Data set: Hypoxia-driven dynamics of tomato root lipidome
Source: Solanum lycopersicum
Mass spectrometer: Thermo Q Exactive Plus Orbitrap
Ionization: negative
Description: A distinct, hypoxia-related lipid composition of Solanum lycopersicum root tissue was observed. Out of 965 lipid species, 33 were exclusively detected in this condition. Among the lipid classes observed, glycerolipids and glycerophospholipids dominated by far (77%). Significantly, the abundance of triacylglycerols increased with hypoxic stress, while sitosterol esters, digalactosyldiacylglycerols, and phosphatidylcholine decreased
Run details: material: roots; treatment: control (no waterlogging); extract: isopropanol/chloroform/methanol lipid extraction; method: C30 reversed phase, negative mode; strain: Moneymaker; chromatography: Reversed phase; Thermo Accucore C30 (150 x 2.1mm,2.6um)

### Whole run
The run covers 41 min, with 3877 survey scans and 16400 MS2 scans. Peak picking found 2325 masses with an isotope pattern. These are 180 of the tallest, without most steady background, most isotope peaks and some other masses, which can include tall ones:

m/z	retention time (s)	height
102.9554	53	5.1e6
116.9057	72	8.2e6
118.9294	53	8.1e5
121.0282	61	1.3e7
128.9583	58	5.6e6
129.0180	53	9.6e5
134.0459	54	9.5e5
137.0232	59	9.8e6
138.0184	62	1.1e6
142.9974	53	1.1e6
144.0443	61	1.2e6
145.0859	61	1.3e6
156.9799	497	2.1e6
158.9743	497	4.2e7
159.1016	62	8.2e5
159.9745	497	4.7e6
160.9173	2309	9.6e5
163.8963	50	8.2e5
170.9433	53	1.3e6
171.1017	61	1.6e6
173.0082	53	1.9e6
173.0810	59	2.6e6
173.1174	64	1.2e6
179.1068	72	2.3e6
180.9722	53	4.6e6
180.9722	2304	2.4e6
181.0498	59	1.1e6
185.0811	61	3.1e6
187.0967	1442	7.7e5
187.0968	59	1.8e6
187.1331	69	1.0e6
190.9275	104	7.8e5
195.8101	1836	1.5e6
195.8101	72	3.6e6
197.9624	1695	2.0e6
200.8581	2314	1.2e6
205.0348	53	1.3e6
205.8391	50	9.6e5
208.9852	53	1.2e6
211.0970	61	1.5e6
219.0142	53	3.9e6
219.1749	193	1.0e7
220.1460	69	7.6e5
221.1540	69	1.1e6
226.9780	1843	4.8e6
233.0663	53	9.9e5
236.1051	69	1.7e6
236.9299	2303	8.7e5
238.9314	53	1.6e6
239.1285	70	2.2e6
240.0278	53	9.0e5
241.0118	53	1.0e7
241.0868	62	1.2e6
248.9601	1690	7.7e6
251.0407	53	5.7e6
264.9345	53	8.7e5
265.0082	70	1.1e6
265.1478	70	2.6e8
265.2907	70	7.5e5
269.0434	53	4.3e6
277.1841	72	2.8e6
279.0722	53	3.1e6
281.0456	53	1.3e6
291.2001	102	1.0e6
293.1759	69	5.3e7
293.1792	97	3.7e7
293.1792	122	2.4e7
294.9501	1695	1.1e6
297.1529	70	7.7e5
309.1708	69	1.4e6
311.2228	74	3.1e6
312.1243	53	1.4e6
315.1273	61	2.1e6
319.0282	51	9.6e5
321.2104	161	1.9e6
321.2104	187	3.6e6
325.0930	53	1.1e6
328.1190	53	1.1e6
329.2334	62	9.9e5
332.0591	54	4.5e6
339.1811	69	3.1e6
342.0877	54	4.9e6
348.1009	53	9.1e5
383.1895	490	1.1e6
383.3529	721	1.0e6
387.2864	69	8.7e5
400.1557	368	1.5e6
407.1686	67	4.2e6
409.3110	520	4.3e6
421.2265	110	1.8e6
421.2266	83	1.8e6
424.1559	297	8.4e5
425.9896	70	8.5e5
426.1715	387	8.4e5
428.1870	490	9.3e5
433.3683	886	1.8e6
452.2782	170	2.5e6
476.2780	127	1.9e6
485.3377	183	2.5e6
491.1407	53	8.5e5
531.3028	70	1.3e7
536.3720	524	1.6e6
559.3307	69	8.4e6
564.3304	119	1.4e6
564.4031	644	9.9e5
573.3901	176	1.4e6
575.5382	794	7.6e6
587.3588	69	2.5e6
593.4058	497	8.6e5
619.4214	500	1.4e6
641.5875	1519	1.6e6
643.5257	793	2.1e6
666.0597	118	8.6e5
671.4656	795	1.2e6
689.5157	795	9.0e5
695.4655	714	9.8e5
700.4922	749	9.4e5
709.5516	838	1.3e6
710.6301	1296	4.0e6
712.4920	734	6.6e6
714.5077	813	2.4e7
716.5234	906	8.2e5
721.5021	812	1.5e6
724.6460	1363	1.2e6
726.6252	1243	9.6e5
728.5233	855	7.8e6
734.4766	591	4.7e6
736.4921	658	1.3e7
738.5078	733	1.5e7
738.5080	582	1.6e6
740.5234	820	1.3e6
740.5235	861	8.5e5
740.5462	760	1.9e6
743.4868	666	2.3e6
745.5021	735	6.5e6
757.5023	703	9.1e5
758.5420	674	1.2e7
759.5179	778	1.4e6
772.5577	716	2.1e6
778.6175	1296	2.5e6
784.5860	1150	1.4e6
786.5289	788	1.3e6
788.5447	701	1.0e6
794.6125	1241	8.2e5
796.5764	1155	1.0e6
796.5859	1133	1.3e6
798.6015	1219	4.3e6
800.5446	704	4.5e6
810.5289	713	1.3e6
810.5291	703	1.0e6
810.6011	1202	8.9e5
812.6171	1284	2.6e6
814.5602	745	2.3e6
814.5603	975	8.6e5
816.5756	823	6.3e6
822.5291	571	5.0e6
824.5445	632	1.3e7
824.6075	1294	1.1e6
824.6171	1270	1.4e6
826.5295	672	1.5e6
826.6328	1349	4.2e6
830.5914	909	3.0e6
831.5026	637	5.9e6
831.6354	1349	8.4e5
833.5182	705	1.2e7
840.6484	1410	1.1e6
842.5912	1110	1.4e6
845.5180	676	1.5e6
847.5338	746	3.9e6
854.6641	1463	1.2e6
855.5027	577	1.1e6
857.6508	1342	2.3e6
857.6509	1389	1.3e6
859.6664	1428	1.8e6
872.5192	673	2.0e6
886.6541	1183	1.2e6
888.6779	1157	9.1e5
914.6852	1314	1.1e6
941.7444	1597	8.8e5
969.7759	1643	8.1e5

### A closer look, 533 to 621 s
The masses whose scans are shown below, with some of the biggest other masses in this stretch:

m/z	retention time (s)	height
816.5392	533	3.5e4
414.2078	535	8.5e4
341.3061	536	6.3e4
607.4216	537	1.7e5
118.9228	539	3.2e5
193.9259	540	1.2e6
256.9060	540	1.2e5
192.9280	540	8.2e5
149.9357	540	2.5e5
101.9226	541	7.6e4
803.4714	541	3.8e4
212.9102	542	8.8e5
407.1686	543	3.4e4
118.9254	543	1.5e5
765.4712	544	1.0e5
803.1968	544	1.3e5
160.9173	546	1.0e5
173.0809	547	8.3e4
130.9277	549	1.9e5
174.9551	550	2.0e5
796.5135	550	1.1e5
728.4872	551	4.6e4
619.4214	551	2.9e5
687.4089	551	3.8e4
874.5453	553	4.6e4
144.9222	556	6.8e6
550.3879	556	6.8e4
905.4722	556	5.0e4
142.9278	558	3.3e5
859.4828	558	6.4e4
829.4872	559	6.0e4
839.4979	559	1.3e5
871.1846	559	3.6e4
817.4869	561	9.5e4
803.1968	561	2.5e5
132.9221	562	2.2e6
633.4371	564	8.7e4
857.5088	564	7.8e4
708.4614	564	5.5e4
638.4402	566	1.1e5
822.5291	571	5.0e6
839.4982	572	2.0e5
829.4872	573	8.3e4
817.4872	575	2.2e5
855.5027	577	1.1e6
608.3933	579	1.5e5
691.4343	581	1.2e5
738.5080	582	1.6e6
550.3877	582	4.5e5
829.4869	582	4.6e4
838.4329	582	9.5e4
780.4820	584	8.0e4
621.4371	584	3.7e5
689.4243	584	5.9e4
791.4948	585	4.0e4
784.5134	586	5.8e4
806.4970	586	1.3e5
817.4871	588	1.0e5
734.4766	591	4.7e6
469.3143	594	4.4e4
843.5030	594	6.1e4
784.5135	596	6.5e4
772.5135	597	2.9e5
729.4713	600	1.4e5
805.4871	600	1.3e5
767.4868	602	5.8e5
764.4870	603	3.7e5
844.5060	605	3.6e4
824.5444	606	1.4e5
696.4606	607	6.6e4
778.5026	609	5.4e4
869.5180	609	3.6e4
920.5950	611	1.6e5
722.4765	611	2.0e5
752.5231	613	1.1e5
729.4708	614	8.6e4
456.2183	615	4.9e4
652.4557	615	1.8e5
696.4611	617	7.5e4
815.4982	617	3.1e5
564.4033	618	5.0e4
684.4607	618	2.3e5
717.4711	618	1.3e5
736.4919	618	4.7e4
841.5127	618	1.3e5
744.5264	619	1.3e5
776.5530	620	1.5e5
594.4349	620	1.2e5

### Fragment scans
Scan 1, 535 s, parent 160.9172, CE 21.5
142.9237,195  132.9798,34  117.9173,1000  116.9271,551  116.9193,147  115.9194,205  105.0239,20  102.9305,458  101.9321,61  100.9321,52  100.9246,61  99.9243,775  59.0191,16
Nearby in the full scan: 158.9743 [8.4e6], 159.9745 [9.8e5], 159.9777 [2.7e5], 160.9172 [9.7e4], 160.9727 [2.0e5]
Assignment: Reads as inorganic or metal-containing ion. The spectrum may be mixed.

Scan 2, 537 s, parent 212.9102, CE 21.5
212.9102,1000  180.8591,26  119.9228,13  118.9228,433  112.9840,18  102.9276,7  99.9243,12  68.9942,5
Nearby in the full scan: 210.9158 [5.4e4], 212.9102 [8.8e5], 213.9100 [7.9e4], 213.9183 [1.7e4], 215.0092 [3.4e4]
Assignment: Reads as inorganic or metal-containing ion.

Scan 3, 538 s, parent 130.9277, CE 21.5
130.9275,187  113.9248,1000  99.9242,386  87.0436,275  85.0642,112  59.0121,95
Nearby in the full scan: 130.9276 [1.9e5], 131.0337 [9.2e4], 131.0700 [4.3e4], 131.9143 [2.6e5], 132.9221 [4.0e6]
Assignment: Reads as inorganic or metal-containing ion.

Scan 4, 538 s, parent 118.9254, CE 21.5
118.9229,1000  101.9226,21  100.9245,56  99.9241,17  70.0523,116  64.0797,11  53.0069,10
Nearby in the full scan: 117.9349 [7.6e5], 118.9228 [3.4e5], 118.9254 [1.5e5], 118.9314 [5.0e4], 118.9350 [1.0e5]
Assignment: Reads as inorganic or metal-containing ion.

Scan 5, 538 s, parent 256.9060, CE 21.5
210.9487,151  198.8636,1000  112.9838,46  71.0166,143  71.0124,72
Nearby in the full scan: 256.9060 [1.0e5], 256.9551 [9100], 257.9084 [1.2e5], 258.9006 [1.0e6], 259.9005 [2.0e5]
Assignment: Reads as inorganic or metal-containing ion. A better scan would help confirm this.

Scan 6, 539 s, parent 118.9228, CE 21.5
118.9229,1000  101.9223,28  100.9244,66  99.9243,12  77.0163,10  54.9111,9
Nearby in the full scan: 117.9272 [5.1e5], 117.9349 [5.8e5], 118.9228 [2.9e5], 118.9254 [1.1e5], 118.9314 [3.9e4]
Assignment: Reads as inorganic or metal-containing ion.

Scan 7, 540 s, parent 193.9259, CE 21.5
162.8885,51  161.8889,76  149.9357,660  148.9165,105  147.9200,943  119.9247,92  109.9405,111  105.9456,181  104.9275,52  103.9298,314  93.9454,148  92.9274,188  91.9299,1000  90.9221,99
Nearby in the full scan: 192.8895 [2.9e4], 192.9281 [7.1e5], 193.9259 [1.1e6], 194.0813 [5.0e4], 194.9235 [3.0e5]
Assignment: Reads as inorganic or metal-containing ion.

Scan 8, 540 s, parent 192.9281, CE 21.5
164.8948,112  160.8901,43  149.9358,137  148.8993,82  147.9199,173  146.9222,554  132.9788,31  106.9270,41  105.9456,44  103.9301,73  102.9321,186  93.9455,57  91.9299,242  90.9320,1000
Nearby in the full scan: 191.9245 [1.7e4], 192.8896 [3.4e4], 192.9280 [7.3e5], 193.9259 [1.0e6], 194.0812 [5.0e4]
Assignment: Reads as inorganic or metal-containing ion.

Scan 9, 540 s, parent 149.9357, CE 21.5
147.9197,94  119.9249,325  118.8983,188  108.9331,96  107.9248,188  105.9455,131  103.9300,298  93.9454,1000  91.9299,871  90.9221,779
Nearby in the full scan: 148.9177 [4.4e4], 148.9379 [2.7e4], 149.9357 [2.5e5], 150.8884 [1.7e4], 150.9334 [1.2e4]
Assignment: Reads as inorganic or metal-containing ion.

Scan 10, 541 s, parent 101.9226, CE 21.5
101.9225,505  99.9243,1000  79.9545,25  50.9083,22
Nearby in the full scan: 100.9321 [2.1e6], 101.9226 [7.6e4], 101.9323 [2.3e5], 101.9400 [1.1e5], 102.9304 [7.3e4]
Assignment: Reads as inorganic or metal-containing ion. A better scan would help confirm this. The spectrum may be mixed.

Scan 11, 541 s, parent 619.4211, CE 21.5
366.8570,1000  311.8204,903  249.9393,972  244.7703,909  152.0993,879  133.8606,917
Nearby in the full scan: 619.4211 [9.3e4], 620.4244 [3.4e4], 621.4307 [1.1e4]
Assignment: Best ion formula, uncertain: C36H59O8-. Much of the strong signal is not assigned to this ion.

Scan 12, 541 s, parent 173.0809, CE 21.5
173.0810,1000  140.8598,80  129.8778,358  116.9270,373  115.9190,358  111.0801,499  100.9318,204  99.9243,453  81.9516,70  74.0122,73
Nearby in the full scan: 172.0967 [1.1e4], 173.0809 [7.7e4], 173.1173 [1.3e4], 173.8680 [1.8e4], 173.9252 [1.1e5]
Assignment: Reads as inorganic or metal-containing ion.

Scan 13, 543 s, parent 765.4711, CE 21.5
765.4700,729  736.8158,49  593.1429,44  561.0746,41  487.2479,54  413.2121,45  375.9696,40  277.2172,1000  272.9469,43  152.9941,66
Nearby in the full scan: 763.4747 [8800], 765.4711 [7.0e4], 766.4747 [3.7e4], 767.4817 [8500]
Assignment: C42H70O10P-; most likely C42H71O10P as [M-H]-. No structure assigned. Class: Glycerophospholipids.
Assigned peaks: 277.2172 = C18H29O2-; 413.2121 = C28H29O3-; 765.4700 = precursor

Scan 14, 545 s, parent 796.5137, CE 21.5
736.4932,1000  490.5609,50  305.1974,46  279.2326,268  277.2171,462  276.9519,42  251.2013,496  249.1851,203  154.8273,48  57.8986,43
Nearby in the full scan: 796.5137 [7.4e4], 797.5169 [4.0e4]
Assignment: PC 34:5, C42H74NO8P, [M+HCOO]-; phosphatidylcholine by its class-specific fragments.
Assigned peaks: 249.1851 = C16H25O2-; 251.2013 = C16H27O2-; 277.2171 = C18H29O2-; 279.2326 = C18H31O2-; 305.1974 = C15H29O6-; 736.4932 = C41H71NO8P- (loss of C2H4O2)

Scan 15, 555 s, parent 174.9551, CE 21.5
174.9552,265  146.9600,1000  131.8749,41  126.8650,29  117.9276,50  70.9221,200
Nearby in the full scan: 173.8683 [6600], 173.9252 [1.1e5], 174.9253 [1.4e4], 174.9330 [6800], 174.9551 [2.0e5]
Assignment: Reads as inorganic or metal-containing ion.

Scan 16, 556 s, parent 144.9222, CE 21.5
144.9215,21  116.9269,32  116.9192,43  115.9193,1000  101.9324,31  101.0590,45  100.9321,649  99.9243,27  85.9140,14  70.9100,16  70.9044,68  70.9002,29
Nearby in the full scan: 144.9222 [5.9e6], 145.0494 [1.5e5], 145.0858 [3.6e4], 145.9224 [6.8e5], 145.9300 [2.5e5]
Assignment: Reads as inorganic or metal-containing ion.

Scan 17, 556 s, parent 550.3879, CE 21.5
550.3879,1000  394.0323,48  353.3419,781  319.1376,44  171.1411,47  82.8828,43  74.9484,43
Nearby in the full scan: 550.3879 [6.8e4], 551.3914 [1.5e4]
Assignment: A weak lead: LPE 23:0, C28H58NO7P, [M-H]-.
Assigned peaks: 353.3419 = C23H45O2-; 550.3879 = precursor

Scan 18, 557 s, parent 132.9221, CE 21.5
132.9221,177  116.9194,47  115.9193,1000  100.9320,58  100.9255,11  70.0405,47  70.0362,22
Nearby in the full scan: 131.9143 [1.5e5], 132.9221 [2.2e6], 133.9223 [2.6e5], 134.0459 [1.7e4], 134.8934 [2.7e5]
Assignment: Reads as inorganic or metal-containing ion. A better scan would help confirm this.

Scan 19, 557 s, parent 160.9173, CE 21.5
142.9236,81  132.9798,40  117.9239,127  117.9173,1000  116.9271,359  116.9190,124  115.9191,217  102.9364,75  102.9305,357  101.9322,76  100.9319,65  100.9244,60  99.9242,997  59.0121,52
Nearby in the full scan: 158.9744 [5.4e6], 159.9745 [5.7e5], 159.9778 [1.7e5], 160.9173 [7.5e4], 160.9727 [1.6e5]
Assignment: Reads as inorganic or metal-containing ion. The spectrum may be mixed.

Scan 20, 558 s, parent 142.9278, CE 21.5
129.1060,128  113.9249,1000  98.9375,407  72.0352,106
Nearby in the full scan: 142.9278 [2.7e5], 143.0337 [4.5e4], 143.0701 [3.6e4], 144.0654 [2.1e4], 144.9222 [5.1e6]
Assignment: Reads as inorganic or metal-containing ion.

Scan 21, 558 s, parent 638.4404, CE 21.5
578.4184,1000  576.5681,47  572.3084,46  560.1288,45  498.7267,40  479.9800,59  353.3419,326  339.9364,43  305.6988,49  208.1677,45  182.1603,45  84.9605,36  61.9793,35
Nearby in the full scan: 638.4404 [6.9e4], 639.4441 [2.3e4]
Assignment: Lipid: LPC 23:0 (C31H64NO7P, [M+HCOO]-).
Assigned peaks: 353.3419 = C23H45O2-; 578.4184 = C30H61NO7P- (loss of C2H4O2)

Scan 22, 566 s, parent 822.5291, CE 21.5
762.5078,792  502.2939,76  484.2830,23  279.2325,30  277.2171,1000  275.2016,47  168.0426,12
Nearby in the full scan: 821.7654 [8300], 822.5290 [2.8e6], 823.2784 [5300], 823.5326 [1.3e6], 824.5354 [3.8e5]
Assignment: Lipid: PC 18:3_18:3 (C44H76NO8P, [M+HCOO]-).
Assigned peaks: 275.2016 = C18H27O2-; 277.2171 = C18H29O2-; 502.2939 = C25H45NO7P-; 762.5078 = C43H73NO8P- (loss of C2H4O2)

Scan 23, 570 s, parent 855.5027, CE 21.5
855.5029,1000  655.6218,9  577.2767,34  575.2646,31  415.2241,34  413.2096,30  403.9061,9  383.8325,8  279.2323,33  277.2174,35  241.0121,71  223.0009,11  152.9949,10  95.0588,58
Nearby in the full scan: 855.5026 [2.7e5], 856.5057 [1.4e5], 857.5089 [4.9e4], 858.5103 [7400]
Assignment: Lipid: PI 18:2_18:3 (C45H77O13P, [M-H]-). Chain lengths come from the fragments; sn-positions and double-bond positions are open.
Assigned peaks: 152.9949 = C3H6O5P-; 223.0009 = C6H8O7P-; 241.0121 = C6H10O8P-; 277.2174 = C18H29O2-; 279.2323 = C18H31O2-; 413.2096 = C21H34O6P-; 415.2241 = C21H36O6P-; 577.2767 = C27H46O11P-; 855.5029 = precursor

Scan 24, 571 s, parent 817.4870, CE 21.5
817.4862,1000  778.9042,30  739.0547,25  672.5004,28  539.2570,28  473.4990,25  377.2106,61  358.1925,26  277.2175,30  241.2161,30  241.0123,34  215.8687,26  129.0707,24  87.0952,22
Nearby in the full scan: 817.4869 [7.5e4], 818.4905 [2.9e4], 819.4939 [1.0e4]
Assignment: Lipid: PI 15:0_18:3 (C42H75O13P, [M-H]-).
Assigned peaks: 129.0707 = C10H9-; 241.0123 = C6H10O8P-; 241.2161 = C15H29O2-; 277.2175 = C18H29O2-; 358.1925 = C25H26O2-•; 817.4862 = precursor

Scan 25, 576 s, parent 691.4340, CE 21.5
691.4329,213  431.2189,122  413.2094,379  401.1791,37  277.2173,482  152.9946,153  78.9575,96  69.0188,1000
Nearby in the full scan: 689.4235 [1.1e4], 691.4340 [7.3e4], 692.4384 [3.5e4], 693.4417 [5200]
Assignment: Lipid: PA 18:3_18:3 (C39H65O8P, [M-H]-). Double-bond positions are not determined.
Assigned peaks: 277.2173 = C18H29O2-; 413.2094 = C21H34O6P-; 431.2189 = C21H36O7P-; 691.4329 = precursor

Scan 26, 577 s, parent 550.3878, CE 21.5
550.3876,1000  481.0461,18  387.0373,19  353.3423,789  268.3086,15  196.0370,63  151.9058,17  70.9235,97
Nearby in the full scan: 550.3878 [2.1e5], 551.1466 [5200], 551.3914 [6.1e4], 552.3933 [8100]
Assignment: lysophosphatidylethanolamine; LPE 23:0; C28H58NO7P; [M-H]-.
Assigned peaks: 196.0370 = C5H11NO5P-; 353.3423 = C23H45O2-; 550.3876 = precursor

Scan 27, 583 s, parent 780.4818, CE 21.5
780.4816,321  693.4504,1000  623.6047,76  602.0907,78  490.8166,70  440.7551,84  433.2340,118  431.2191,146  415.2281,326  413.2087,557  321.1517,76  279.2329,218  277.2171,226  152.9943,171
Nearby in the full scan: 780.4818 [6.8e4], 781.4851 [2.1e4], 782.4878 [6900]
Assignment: The fragments point to phosphatidylserine: PS 18:2_18:3, C42H72NO10P, [M-H]-.
Assigned peaks: 277.2171 = C18H29O2-; 279.2329 = C18H31O2-; 413.2087 = C21H34O6P-; 415.2281 = C28H31O3-; 431.2191 = C21H36O7P-; 693.4504 = C39H66O8P- (loss of C3H5NO2); 780.4816 = precursor

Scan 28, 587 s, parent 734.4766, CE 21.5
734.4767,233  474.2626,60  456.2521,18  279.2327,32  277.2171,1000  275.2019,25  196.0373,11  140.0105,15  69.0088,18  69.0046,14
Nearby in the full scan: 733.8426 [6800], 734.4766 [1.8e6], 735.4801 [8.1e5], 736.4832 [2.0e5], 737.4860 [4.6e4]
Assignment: phosphatidylethanolamine; PE 18:3_18:3; C41H70NO8P; [M-H]-.
Assigned peaks: 277.2171 = C18H29O2-; 474.2626 = C23H41NO7P-; 734.4767 = precursor

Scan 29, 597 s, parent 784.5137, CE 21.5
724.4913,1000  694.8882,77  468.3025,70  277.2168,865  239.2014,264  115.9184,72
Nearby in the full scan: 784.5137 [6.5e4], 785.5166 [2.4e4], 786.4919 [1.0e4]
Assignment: Fragments are those of a phosphatidylcholine. Mass fits PC 15:1_18:3, C41H74NO8P, as [M+HCOO]-.
Assigned peaks: 239.2014 = C15H27O2-; 277.2168 = C18H29O2-; 724.4913 = C40H71NO8P- (loss of C2H4O2)

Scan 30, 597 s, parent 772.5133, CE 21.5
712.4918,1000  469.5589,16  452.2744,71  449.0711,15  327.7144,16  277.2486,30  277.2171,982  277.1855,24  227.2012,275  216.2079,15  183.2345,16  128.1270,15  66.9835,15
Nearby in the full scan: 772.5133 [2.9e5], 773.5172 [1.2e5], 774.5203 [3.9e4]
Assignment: Lipid: PC 14:0_18:3 (C40H74NO8P, [M+HCOO]-).
Assigned peaks: 227.2012 = C14H27O2-; 277.2171 = C18H29O2-; 712.4918 = C39H71NO8P- (loss of C2H4O2)

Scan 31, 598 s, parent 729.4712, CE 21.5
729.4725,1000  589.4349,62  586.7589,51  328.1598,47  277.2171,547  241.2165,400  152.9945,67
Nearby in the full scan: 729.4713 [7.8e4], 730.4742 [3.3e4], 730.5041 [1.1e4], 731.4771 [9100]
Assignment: Fragments are those of a phosphatidylglycerol (or its isomer BMP). Mass fits PG 15:0_18:3, C39H71O10P, as [M-H]-.
Assigned peaks: 241.2165 = C15H29O2-; 277.2171 = C18H29O2-; 729.4725 = precursor

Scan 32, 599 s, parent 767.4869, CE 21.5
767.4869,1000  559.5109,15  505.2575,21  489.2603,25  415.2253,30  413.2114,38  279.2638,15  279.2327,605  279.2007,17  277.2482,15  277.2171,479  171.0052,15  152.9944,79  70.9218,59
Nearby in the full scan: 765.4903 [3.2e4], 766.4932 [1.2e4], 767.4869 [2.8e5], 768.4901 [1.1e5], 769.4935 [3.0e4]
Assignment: Fragments are those of a phosphatidylglycerol (or its isomer BMP). Mass fits PG 18:2_18:3, C42H73O10P, as [M-H]-.
Assigned peaks: 277.2171 = C18H29O2-; 279.2327 = C18H31O2-; 413.2114 = C28H29O3-; 415.2253 = C21H36O6P-; 489.2603 = C24H42O8P-; 767.4869 = precursor

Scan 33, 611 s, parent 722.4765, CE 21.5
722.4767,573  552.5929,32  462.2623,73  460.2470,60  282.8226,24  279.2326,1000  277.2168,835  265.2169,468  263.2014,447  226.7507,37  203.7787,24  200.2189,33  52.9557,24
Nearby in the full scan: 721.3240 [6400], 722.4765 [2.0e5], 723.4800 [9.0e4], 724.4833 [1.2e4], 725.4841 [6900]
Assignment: C40H69NO8P-; most likely C40H70NO8P as [M-H]-. No structure assigned. Class: Glycerophospholipids.
Assigned peaks: 263.2014 = C17H27O2-; 265.2169 = C17H29O2-; 277.2168 = C18H29O2-; 279.2326 = C18H31O2-; 460.2470 = C22H39NO7P-; 462.2623 = C22H41NO7P-; 722.4767 = precursor

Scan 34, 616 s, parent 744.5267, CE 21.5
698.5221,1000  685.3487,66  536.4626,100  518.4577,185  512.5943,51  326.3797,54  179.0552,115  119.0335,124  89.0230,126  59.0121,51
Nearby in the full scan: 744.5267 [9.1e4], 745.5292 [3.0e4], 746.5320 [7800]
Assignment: The ion is C40H74NO11-. Class: Sphingolipids.
Assigned peaks: 179.0552 = C6H11O6-; 326.3797 = C22H48N-; 518.4577 = C33H60NO3-; 698.5221 = C39H72NO9- (loss of CH2O2)

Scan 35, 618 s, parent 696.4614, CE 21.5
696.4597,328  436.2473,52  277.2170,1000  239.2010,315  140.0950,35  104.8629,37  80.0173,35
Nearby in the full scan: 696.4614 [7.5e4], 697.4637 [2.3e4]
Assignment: Best ion formula, uncertain: C38H67NO8P-.
Assigned peaks: 239.2010 = C15H27O2-; 277.2170 = C18H29O2-; 436.2473 = C20H39NO7P-; 696.4597 = precursor

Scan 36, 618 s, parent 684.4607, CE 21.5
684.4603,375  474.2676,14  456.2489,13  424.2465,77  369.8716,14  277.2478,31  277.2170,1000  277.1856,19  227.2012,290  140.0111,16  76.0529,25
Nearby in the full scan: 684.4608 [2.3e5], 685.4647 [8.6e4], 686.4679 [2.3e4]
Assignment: [M-H]- of PE 14:0_18:3, C37H68NO8P (rule-based lipid annotation).
Assigned peaks: 227.2012 = C14H27O2-; 277.2170 = C18H29O2-; 424.2465 = C19H39NO7P-; 684.4603 = precursor

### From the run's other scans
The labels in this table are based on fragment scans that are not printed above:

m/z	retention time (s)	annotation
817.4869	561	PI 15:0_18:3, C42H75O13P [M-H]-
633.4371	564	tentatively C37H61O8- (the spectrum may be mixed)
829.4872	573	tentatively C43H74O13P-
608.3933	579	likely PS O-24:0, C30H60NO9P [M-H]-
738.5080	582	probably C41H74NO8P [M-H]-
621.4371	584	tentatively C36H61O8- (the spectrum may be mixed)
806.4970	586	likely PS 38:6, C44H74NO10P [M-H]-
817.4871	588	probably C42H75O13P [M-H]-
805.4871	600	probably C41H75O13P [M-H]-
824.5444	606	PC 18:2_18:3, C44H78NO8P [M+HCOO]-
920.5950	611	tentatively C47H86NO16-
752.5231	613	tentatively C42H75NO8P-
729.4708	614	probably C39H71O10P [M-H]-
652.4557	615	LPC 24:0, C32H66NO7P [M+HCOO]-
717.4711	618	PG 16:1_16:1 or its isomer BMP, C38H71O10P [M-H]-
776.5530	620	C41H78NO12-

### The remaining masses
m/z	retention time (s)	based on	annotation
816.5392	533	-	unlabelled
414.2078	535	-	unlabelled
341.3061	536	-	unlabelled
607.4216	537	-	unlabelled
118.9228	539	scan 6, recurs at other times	probably an inorganic or metal-containing ion (perhaps background, or a peak's tail)
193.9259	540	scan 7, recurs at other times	probably an inorganic or metal-containing ion (perhaps background, or a peak's tail)
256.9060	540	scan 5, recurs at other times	probably an inorganic or metal-containing ion (perhaps background, or a peak's tail)
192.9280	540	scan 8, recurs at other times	probably an inorganic or metal-containing ion (perhaps background, or a peak's tail)
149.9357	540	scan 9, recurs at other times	probably an inorganic or metal-containing ion (perhaps background, or a peak's tail)
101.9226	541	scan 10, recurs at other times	probably an inorganic or metal-containing ion (perhaps background, or a peak's tail)
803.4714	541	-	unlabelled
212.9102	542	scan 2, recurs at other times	probably an inorganic or metal-containing ion (perhaps background, or a peak's tail)
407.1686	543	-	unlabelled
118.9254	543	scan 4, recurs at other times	probably an inorganic or metal-containing ion (perhaps background, or a peak's tail)
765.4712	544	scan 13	probably C42H71O10P [M-H]-
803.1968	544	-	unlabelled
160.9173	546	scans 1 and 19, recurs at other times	probably an inorganic or metal-containing ion (perhaps background, or a peak's tail)
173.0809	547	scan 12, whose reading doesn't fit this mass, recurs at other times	unlabelled (perhaps background, or a peak's tail)
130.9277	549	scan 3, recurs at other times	probably an inorganic or metal-containing ion (perhaps background, or a peak's tail)
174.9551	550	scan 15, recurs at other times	probably an inorganic or metal-containing ion (perhaps background, or a peak's tail)
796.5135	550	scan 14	PC 34:5, C42H74NO8P [M+HCOO]-
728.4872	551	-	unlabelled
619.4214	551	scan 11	tentatively C36H59O8- (the spectrum may be mixed)
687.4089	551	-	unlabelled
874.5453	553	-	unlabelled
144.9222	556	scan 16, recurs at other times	probably an inorganic or metal-containing ion (perhaps background, or a peak's tail)
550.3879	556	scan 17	tentatively LPE 23:0, C28H58NO7P [M-H]-
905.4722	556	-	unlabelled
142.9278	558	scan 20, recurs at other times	probably an inorganic or metal-containing ion (perhaps background, or a peak's tail)
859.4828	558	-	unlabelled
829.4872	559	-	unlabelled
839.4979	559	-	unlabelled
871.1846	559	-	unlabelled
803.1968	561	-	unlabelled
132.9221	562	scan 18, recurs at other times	probably an inorganic or metal-containing ion (perhaps background, or a peak's tail)
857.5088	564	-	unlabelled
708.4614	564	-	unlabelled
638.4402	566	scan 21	LPC 23:0, C31H64NO7P [M+HCOO]-
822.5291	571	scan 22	PC 18:3_18:3, C44H76NO8P [M+HCOO]-
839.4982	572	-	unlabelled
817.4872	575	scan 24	PI 15:0_18:3, C42H75O13P [M-H]-
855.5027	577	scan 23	PI 18:2_18:3, C45H77O13P [M-H]-
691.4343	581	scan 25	PA 18:3_18:3, C39H65O8P [M-H]-
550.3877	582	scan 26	LPE 23:0, C28H58NO7P [M-H]-
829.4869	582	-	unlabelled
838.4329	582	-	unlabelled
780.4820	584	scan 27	PS 18:2_18:3, C42H72NO10P [M-H]-
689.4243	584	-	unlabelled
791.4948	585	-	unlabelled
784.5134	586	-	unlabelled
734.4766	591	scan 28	PE 18:3_18:3, C41H70NO8P [M-H]-
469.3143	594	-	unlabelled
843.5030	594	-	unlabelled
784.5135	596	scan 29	PC 15:1_18:3, C41H74NO8P [M+HCOO]-
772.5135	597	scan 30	PC 14:0_18:3, C40H74NO8P [M+HCOO]-
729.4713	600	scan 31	PG 15:0_18:3 or its isomer BMP, C39H71O10P [M-H]-
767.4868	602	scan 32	PG 18:2_18:3 or its isomer BMP, C42H73O10P [M-H]-
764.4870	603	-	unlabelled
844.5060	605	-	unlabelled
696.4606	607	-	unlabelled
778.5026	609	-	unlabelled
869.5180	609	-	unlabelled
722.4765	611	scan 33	probably C40H70NO8P [M-H]-
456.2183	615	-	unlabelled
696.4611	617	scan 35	tentatively C38H67NO8P-
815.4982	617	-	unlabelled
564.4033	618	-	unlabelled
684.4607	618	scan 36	PE 14:0_18:3, C37H68NO8P [M-H]-
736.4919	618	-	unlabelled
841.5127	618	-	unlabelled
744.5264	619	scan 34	C40H74NO11-
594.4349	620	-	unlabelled